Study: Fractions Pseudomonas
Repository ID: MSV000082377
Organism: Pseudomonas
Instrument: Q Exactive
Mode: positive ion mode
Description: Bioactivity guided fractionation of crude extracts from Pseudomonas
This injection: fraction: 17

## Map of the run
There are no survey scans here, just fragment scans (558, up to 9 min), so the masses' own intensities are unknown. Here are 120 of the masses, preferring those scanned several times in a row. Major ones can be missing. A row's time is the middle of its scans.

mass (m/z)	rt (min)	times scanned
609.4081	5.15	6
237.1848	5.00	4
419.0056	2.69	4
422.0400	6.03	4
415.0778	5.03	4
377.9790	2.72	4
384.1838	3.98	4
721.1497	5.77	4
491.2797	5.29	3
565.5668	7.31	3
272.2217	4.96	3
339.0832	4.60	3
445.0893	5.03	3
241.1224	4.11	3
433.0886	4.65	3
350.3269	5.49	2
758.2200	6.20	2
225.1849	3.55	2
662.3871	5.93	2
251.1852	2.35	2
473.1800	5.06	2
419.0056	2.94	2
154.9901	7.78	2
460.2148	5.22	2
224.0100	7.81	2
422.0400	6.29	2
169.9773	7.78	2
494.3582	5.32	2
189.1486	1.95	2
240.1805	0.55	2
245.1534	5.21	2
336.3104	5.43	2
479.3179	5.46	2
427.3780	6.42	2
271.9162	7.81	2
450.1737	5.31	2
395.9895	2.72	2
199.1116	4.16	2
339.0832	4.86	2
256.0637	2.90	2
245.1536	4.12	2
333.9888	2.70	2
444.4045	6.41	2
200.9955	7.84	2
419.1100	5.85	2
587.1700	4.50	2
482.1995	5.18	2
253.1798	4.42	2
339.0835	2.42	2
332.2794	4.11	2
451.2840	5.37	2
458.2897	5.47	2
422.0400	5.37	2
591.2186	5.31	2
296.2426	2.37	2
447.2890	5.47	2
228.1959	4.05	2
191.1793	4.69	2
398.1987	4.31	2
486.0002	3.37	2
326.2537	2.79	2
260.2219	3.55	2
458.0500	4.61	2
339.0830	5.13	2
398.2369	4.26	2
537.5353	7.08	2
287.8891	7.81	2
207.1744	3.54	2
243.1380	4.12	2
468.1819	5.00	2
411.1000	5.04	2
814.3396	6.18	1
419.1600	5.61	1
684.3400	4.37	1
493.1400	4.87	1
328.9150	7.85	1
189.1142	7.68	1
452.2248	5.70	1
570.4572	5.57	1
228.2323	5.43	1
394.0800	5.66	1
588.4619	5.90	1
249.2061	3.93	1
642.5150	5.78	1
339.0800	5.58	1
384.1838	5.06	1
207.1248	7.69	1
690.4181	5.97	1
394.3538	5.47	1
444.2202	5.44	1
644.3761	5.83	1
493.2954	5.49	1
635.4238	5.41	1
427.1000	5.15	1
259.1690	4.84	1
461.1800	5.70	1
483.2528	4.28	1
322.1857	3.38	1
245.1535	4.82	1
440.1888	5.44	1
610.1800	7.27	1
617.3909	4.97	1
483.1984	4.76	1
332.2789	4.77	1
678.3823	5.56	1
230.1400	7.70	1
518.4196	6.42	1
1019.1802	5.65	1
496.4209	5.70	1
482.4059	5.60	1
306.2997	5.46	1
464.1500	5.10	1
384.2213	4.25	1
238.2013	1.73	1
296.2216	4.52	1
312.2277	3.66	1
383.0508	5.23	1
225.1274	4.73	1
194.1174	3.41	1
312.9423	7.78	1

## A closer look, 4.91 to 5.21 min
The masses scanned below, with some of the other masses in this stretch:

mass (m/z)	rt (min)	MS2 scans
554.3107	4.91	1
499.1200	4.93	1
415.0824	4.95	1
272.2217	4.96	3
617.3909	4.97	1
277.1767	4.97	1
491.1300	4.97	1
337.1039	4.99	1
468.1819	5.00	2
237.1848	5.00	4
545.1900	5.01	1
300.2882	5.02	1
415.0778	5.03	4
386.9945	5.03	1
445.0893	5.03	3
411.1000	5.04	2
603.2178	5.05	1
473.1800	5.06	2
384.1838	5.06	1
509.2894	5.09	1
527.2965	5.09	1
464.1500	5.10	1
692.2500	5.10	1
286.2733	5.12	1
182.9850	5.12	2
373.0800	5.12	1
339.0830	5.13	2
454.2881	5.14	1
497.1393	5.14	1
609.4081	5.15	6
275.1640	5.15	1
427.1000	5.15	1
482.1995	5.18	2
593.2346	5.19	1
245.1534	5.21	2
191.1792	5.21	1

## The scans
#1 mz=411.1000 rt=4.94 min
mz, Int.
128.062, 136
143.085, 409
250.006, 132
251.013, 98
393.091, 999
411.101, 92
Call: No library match. Formula candidates: C24H16ClN4O+, score 0.52. The first would be C24H15ClN4O as [M+H]+. Small ions: 143.085 C11H11+.

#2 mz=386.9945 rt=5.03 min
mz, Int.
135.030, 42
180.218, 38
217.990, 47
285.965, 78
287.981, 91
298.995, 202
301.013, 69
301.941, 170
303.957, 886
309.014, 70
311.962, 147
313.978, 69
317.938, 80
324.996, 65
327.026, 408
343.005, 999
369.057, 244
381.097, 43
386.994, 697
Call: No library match. Formula candidates: C13H11N2O8S2+, score 0.73. The first would be C13H10N2O8S2 as [M+H]+. Assuming C13H11N2O8S2+: fragments: 343.005 C12H11N2O6S2+, 327.026 C12H11N2O7S+, 324.996 C12H9N2O5S2+, 313.978 C11H8NO6S2+, 311.962 C11H6NO6S2+, 303.957 C9H6NO7S2+, 301.013 C10H9N2O7S+, 298.995 C10H7N2O7S+, 287.981 C9H6NO8S+. Mass differences fit CO2 to 343.005, C2H5NO2 to 311.962.

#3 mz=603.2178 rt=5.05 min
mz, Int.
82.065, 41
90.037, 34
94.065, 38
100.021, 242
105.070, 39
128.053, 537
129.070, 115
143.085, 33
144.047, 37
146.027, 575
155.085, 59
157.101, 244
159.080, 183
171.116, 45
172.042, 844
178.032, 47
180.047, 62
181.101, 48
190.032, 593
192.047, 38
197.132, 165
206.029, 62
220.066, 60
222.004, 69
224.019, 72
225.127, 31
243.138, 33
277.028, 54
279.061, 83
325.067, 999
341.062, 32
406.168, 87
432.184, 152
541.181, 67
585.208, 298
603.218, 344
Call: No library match. No confident formula. Mass differences fit H2O to 585.208. Small ions: 157.101 C12H13+, 155.085 C12H11+, 129.070 C10H9+.

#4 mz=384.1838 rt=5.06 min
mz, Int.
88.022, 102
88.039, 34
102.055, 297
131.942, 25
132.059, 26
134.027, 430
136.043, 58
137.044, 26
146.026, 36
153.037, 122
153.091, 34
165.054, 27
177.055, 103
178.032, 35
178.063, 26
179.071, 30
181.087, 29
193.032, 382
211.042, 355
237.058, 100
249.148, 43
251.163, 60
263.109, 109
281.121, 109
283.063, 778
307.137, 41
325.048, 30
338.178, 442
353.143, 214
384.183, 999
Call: Tentative composition C19H30NO5S+.
Fragment ions: m/z 88.022 C3H6NS+; m/z 88.039 C3H6NO2+; m/z 102.055 C4H8NO2+; m/z 134.027 C4H8NO2S+; m/z 136.043 C4H10NO2S+; m/z 146.026 C5H8NO2S+; m/z 153.037 C8H9OS+; m/z 153.091 C9H13O2+; m/z 177.055 C10H9O3+; m/z 178.032 C9H8NOS+; m/z 193.032 C10H9O2S+ (loss of C9H21NO3); m/z 211.042 C10H11O3S+ (loss of C9H19NO2); m/z 237.058 C12H13O3S+ (loss of C7H17NO2); m/z 249.148 C15H21O3+ (loss of C4H9NO2S); m/z 251.163 C15H23O3+ (loss of C4H7NO2S); m/z 263.109 C15H19O2S+ (loss of C4H11NO3); m/z 281.121 C15H21O3S+ (loss of C4H9NO2); m/z 283.063 C13H15O5S+ (loss of C6H15N); m/z 307.137 C17H23O3S+ (loss of C2H7NO2); m/z 338.178 C18H28NO3S+ (loss of CH2O2); m/z 384.183 C19H30NO5S+ precursor

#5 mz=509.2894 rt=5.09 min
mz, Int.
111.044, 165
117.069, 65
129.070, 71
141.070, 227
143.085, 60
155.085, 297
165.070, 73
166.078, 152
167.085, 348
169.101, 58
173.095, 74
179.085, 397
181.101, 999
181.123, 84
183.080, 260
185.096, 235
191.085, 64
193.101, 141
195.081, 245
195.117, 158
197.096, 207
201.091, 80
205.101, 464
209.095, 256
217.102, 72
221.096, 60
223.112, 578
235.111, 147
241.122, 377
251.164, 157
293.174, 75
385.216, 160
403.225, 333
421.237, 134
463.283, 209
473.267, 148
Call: Tentative composition C31H41O6+.
Fragment ions: m/z 111.044 C6H7O2+; m/z 117.069 C9H9+; m/z 129.070 C10H9+; m/z 141.070 C11H9+; m/z 143.085 C11H11+; m/z 155.085 C12H11+; m/z 165.070 C13H9+; m/z 166.078 C13H10+•; m/z 167.085 C13H11+; m/z 169.101 C13H13+; m/z 173.095 C12H13O+; m/z 179.085 C14H11+; m/z 181.101 C14H13+; m/z 181.123 C11H17O2+; m/z 183.080 C13H11O+; m/z 185.096 C13H13O+; m/z 191.085 C15H11+; m/z 193.101 C15H13+; m/z 195.081 C14H11O+; m/z 195.117 C15H15+; m/z 197.096 C14H13O+; m/z 201.091 C13H13O2+; m/z 205.101 C16H13+; m/z 209.095 C15H13O+; m/z 221.096 C16H13O+; m/z 223.112 C16H15O+; m/z 235.111 C17H15O+; m/z 241.122 C16H17O2+; m/z 251.164 C15H23O3+; m/z 293.174 C17H25O4+; m/z 403.225 C27H31O3+ (loss of C4H10O3); m/z 421.237 C27H33O4+ (loss of C4H8O2); m/z 463.283 C30H39O4+ (loss of CH2O2); m/z 473.267 C31H37O4+ (loss of 2 H2O)

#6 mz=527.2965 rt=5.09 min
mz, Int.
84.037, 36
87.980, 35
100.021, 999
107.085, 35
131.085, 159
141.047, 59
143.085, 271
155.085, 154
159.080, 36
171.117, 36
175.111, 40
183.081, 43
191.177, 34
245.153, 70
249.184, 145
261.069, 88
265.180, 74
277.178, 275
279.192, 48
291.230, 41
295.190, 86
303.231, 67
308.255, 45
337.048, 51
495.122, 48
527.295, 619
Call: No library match. No confident formula. Small ions: 155.085 C12H11+, 143.085 C11H11+, 131.085 C10H11+.

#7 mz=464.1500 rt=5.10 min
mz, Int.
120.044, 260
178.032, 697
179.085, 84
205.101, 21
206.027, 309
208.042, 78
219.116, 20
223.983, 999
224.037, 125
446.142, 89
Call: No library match. Formula candidates: C21H26N3O7S+, score 0.23; C19H31NO8PS+, score 0.10.

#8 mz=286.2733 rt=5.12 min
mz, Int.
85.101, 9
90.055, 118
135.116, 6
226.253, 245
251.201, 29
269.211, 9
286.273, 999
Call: Likely formula C17H35NO2 ([M+H]+, ion C17H36NO2+). Class: Carboxylic acids and derivatives.
Fragment ions: m/z 90.055 C3H8NO2+ (loss of C14H28); m/z 226.253 C15H32N+ (loss of C2H4O2); m/z 286.273 C17H36NO2+ precursor
Ranked candidates for C17H35NO2 [M+H]+: 3-(tetradecylamino)propanoic acid, CCCCCCCCCCCCCCNCCC(=O)O: 42%; something else: 58%

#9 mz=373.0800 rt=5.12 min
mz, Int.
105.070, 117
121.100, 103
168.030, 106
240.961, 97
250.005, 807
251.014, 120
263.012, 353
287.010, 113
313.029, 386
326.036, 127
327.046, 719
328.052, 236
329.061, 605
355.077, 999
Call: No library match. No confident formula. Small ions: 121.100 C9H13+, 105.070 C8H9+.

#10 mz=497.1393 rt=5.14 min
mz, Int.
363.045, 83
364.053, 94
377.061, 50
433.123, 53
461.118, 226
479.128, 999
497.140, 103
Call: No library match. Formula candidates: C21H25N2O12+, score 0.72. The first would be C21H24N2O12 as [M+H]+. Assuming C21H25N2O12+: assigned product ions: 479.128 C21H23N2O11+, 461.118 C21H21N2O10+, 433.123 C20H21N2O9+, 377.061 C16H13N2O9+, 363.045 C15H11N2O9+. Mass differences fit H2O to 479.128, 2 H2O to 461.118.

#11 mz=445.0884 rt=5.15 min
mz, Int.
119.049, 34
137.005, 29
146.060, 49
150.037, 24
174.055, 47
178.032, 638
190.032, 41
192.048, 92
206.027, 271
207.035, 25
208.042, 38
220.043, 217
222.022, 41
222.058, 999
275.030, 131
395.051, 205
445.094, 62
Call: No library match. Formula candidates: C21H21N2O5S2+, score 0.46.

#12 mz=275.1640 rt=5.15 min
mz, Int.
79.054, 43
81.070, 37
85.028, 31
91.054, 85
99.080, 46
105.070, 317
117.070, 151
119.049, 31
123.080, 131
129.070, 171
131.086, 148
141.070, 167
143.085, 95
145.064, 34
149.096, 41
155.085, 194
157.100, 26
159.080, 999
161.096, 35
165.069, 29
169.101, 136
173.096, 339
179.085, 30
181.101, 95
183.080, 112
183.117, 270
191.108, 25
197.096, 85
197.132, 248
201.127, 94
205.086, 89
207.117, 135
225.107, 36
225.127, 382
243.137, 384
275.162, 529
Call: Ion formula C17H23O3+; adduct and structure open.
Fragment ions: m/z 79.054 C6H7+ (loss of C11H16O3); m/z 91.054 C7H7+ (loss of C10H16O3); m/z 99.080 C6H11O+ (loss of C11H12O2); m/z 105.070 C8H9+ (loss of C9H14O3); m/z 117.070 C9H9+ (loss of C8H14O3); m/z 123.080 C8H11O+ (loss of C9H12O2); m/z 129.070 C10H9+ (loss of C7H14O3); m/z 131.086 C10H11+ (loss of C7H12O3); m/z 141.070 C11H9+ (loss of C6H14O3); m/z 143.085 C11H11+ (loss of C6H12O3); m/z 149.096 C10H13O+ (loss of C7H10O2); m/z 155.085 C12H11+ (loss of C5H12O3); m/z 159.080 C11H11O+ (loss of C6H12O2); m/z 169.101 C13H13+ (loss of C4H10O3); m/z 173.096 C12H13O+ (loss of C5H10O2); m/z 181.101 C14H13+; m/z 183.117 C14H15+ (loss of C3H8O3); m/z 197.096 C14H13O+; m/z 197.132 C15H17+ (loss of C2H6O3); m/z 201.127 C14H17O+ (loss of C3H6O2); m/z 205.086 C12H13O3+ (loss of C5H10); m/z 207.117 C16H15+; m/z 225.127 C16H17O+; m/z 243.137 C16H19O2+ (loss of CH4O); m/z 275.162 C17H23O3+ precursor
Ranked candidates: Lahorenoic acid B, COC(=O)CCCCCc1ccccc1C=CC(C)=O as [M+H]+: 25%; COC(=O)CCCC(O)C#CC=CC=CC(O)CC1CC1 as [M+H-H2O]+: 10%; something else: 65%

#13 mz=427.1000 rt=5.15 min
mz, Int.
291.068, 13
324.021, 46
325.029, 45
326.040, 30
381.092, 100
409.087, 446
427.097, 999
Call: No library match. Formula candidates: C17H19N2O11+, score 0.57. The first would be C17H18N2O11 as [M+H]+. Assuming C17H19N2O11+: peaks explained: 409.087 C17H17N2O10+, 381.092 C16H17N2O9+, 325.029 C12H9N2O9+.

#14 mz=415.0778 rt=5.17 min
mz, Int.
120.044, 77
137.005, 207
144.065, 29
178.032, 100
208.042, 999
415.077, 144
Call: Tentative composition C20H19N2O4S2+.
Fragment ions: m/z 120.044 C7H6NO+; m/z 137.005 C7H5OS+; m/z 178.032 C9H8NOS+; m/z 208.042 C10H10NO2S+; m/z 415.077 C20H19N2O4S2+ precursor

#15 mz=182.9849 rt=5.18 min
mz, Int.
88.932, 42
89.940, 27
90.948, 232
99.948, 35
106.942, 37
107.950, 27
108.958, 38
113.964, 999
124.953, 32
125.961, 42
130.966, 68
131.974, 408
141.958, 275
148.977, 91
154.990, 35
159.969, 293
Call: Reads as iron adduct ion (FeC5H7N2O2+).

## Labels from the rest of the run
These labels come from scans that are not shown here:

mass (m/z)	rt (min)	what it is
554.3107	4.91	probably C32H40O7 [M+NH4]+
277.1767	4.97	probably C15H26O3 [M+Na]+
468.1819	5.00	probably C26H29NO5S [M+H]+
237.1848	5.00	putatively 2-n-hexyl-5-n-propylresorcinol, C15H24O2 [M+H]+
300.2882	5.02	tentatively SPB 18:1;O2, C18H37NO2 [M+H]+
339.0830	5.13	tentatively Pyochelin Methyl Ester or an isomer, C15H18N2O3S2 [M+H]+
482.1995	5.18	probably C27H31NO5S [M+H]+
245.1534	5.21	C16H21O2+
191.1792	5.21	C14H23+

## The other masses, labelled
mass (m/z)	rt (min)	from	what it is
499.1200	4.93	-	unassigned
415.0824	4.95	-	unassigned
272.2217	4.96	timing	probably [M+NH4]+ of the molecule that gives 277.1767 (C15H26O3)
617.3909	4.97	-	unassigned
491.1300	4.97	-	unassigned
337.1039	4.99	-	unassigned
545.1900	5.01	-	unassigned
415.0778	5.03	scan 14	tentatively C20H19N2O4S2+
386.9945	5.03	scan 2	unassigned
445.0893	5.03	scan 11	unassigned
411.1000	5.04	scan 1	unassigned
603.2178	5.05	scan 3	unassigned
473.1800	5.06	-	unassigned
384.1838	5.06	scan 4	tentatively C19H30NO5S+
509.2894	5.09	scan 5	tentatively C31H41O6+
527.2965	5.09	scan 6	unassigned
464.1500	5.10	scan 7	unassigned
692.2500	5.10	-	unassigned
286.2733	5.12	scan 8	probably C17H35NO2 [M+H]+
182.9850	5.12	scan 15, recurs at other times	probably an iron adduct ion (perhaps background, or a peak's tail)
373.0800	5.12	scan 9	unassigned
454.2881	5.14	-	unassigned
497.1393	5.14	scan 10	unassigned
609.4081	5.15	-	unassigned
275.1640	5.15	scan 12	C17H23O3+
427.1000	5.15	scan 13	unassigned
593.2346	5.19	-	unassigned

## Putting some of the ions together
- At 4.97 min, 2 masses probably come from one molecule, C15H26O3: 277.1767 [M+Na]+ and 272.2217 [M+NH4]+.